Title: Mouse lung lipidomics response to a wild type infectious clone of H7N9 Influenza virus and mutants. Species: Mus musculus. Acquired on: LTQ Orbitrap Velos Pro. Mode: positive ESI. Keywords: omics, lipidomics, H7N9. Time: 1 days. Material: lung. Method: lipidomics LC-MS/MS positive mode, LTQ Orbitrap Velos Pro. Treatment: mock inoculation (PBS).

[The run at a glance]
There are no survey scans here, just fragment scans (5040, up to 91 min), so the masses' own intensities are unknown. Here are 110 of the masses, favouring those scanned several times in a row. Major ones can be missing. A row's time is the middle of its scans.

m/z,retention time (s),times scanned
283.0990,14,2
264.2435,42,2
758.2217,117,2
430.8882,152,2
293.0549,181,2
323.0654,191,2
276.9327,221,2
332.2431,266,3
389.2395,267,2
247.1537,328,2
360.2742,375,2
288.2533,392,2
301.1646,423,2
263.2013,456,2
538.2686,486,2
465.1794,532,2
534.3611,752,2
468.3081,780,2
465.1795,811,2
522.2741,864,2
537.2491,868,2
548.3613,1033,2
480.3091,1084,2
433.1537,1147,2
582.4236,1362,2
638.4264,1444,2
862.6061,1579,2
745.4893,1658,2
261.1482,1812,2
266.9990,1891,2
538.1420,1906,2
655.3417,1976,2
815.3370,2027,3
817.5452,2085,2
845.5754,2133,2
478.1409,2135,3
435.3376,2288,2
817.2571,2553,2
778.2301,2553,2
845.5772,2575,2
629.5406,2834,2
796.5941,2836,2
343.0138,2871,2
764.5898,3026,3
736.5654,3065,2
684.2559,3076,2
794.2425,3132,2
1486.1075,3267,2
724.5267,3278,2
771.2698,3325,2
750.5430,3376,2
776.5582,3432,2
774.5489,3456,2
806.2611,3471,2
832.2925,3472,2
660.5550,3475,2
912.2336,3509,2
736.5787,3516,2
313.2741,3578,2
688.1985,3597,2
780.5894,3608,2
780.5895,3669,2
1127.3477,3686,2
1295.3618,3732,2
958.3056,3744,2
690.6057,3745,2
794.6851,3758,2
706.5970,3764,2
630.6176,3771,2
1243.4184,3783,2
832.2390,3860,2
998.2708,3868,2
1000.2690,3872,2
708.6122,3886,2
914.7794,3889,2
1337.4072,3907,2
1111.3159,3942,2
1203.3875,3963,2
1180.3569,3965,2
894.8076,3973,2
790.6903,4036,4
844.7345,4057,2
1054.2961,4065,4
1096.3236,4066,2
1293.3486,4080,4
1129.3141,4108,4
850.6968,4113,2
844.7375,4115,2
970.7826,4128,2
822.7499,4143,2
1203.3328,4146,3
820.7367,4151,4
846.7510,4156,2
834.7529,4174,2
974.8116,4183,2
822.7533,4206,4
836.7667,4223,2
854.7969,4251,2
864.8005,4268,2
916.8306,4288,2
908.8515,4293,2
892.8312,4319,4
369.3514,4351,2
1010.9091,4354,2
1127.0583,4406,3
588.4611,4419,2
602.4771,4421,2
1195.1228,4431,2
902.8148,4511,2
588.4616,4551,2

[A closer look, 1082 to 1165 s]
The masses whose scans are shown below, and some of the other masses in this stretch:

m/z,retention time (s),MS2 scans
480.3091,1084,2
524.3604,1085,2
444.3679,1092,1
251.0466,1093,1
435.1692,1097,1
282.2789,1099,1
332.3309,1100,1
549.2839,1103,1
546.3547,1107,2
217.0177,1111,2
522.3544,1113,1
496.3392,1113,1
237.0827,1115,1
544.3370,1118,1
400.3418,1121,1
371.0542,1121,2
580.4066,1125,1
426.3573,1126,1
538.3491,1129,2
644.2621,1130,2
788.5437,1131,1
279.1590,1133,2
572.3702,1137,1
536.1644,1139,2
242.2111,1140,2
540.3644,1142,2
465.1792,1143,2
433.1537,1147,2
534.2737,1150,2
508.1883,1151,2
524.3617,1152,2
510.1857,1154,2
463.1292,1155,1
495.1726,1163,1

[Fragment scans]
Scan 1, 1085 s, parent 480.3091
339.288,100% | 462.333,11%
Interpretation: LPE 18:1, C23H46NO7P, [M+H]+; lysophosphatidylethanolamine by its class-specific fragments.

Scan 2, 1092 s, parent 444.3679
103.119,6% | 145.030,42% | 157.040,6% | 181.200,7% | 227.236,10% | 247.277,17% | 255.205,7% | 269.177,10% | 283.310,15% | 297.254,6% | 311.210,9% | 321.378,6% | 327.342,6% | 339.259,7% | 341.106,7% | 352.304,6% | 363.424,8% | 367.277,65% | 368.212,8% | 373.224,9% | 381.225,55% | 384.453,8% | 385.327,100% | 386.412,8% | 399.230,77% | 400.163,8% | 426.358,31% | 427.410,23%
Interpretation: Ion formula probably C25H50NO5+.

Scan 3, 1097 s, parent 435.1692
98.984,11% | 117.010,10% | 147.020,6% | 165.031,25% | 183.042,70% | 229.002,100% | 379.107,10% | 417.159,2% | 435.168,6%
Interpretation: Likely formula C19H32O7P2 ([M+H]+, ion C19H33O7P2+). (p = 0.81).
Candidates for C19H32O7P2 [M+H]+, with the chance of each:
CC(C)(C)c1ccc(OP2OCC(CO)(COP(O)O)CO2)c(C(C)(C)C)c1 (in silico): 0.18
none of these: 0.82

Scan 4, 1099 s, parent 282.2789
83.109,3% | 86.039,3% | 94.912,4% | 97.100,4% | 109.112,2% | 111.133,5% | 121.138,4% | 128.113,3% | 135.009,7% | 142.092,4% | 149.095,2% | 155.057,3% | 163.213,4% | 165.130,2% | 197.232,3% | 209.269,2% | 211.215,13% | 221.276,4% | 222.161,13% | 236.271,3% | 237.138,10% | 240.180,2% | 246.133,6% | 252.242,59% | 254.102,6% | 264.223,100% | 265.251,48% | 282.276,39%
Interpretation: Ion formula probably C18H36NO+.

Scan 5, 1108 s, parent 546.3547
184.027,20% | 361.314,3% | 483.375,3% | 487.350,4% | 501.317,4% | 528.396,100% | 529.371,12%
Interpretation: The ion is C28H53NO7P+. This scan alone may not settle the call. Much of the strong signal is not assigned to this ion.

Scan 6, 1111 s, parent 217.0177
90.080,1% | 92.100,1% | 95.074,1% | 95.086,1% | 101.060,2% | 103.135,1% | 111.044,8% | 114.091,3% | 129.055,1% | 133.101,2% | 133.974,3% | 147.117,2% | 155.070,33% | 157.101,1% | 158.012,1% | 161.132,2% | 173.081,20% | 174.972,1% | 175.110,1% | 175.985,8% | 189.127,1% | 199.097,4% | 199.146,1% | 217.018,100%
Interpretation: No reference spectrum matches. No confident formula. Low-mass fragments fit 111.044 C6H7O2+.

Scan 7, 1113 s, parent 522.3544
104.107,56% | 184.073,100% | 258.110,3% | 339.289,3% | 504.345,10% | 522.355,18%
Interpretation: [M+H]+ of LPC 18:1, C26H52NO7P (rule-based lipid annotation).

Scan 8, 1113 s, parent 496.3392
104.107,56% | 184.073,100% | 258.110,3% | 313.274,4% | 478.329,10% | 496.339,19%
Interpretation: Assigned product ions: 478.329 C24H49NO6P+, 184.073 C5H15NO4P+, 104.107 C5H14NO+. Fragments are those of a lysophosphatidylcholine. Mass fits LPC 16:0, C24H50NO7P, as [M+H]+.

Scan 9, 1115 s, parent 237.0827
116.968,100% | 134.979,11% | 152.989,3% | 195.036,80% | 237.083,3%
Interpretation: Reads as inorganic or metal-containing ion. (p = 0.93)

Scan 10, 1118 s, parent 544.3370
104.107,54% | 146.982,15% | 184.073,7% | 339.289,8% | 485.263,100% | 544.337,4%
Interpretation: Comes out with scan 7, and together they fit one molecule, C26H52NO7P, as [M+H]+ there and [M+Na]+ here. Neutral losses: C3H9N (trimethylamine) to 485.263. Diagnostic: 104.107 choline. Lipid LPC 18:1 (C26H52NO7P, [M+Na]+), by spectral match. Compound class: lysophosphatidylcholine.

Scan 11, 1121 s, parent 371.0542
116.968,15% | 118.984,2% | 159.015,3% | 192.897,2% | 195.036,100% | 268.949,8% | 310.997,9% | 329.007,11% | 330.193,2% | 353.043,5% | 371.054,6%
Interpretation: Reads as metal adduct ion. (p = 0.78)

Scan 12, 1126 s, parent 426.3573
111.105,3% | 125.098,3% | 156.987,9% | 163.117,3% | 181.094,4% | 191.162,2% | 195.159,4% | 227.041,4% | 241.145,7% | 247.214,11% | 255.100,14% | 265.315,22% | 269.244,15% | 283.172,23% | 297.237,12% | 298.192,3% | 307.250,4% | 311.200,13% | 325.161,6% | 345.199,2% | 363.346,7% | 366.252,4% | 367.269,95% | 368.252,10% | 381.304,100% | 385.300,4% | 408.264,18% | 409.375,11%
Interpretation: Ion formula probably C25H48NO4+. This scan alone may not settle the call.

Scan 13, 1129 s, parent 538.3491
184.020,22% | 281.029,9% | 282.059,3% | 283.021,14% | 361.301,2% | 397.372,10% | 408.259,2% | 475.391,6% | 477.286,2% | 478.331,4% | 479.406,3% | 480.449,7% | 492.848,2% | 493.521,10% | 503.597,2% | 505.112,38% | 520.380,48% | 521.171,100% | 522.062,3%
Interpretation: The ion is C26H53NO8P+. This scan alone may not settle the call. Much of the strong signal is not assigned to this ion.

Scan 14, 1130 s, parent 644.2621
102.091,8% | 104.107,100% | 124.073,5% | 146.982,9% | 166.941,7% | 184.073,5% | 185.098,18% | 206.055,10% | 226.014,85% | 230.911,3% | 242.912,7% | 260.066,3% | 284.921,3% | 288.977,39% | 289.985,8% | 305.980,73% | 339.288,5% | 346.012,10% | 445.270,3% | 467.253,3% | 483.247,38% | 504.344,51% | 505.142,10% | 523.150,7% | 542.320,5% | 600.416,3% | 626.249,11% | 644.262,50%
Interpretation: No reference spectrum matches. No confident formula. Low-mass fragments fit 104.107 C5H14NO+, 102.091 C5H12NO+. Often a marker: 104.107 (choline); isomers are possible.

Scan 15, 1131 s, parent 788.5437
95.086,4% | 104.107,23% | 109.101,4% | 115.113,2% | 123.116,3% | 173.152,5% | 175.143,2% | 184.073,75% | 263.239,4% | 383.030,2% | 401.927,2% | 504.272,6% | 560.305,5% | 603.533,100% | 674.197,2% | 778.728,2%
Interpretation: Peaks explained: 603.533 C39H71O4+, 504.272 C24H43NO8P+, 109.101 C8H13+. [M+H]+ of PS 36:2, C42H78NO10P (rule-based lipid annotation).

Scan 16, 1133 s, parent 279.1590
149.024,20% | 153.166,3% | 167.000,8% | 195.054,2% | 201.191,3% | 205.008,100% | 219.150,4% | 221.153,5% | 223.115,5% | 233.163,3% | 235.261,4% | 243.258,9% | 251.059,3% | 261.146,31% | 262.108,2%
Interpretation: Ion formula probably C16H23O4+. Much of the strong signal is not assigned to this ion.

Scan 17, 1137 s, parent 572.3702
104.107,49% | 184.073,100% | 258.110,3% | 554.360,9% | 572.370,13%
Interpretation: Fragments: 554.360 C30H53NO6P+, 184.073 C5H15NO4P+, 104.107 C5H14NO+. Level 3: LPC 22:4 | C30H54NO7P | [M+H]+.

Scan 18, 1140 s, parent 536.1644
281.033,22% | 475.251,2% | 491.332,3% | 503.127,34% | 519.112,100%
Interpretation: Reads as siloxane background ion. This scan alone may not settle the call. (p = 0.93)

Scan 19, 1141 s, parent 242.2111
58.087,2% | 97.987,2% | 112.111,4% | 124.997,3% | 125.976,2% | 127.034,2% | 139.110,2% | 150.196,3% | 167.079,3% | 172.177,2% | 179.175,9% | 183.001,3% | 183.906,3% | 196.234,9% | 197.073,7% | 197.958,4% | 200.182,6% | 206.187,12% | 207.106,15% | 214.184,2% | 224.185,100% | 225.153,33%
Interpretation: Ion formula probably C14H28NO2+. Much of the strong signal is not assigned to this ion.

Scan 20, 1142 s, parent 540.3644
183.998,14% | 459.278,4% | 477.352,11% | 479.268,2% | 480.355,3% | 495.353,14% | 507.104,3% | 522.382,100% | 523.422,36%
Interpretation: The ion is C26H55NO8P+. This scan alone may not settle the call. Much of the strong signal is not assigned to this ion.

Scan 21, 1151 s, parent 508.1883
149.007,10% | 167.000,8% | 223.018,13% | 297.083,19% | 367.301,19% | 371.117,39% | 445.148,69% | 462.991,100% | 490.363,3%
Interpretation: Reads as siloxane background ion. This scan alone may not settle the call. (p = 0.93)

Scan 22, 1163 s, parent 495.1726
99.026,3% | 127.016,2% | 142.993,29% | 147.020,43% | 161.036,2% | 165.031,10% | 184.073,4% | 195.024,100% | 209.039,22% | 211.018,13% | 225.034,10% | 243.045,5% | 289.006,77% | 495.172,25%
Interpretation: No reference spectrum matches. Ranked ion formulas (unconfirmed): C19H32N2O11P+ 0.19.

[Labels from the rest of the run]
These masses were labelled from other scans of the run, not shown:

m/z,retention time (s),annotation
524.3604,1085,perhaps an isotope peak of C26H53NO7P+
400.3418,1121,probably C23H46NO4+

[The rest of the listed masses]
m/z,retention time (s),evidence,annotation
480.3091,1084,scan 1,"LPE 18:1, C23H46NO7P [M+H]+"
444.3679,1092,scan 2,tentatively C25H50NO5+
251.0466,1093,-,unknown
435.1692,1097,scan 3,probably C19H32O7P2 [M+H]+
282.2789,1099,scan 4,tentatively C18H36NO+
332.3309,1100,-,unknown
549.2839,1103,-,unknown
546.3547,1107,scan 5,probably C28H53NO7P+ (the spectrum may be mixed)
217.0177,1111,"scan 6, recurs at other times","unknown (perhaps background, or a peak's tail)"
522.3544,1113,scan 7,"LPC 18:1, C26H52NO7P [M+H]+"
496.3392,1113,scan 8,"LPC 16:0, C24H50NO7P [M+H]+"
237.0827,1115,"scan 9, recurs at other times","probably an inorganic or metal-containing ion (perhaps background, or a peak's tail)"
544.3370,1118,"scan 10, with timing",probably [M+Na]+ of the molecule that gives 522.3544 (LPC 18:1)
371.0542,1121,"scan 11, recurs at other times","probably a metal adduct ion (perhaps background, or a peak's tail)"
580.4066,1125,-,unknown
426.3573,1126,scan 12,tentatively C25H48NO4+
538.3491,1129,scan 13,probably C26H53NO8P+ (the spectrum may be mixed)
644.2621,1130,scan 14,unknown
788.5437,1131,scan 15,"PS 36:2, C42H78NO10P [M+H]+"
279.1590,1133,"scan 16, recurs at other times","tentatively C16H23O4+ (the spectrum may be mixed) (perhaps background, or a peak's tail)"
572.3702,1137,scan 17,"LPC 22:4, C30H54NO7P [M+H]+"
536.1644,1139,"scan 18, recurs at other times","probably a siloxane background ion (perhaps background, or a peak's tail)"
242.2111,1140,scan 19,tentatively C14H28NO2+ (the spectrum may be mixed)
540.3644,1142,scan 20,probably C26H55NO8P+ (the spectrum may be mixed)
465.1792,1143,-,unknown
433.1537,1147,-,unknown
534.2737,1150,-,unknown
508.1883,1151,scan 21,probably a siloxane background ion
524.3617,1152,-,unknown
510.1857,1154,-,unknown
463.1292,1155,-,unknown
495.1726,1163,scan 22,unknown

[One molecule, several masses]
- At 1113 s, 2 masses probably come from one molecule, LPC 18:1 (C26H52NO7P): 522.3544 [M+H]+ and 544.3370 [M+Na]+.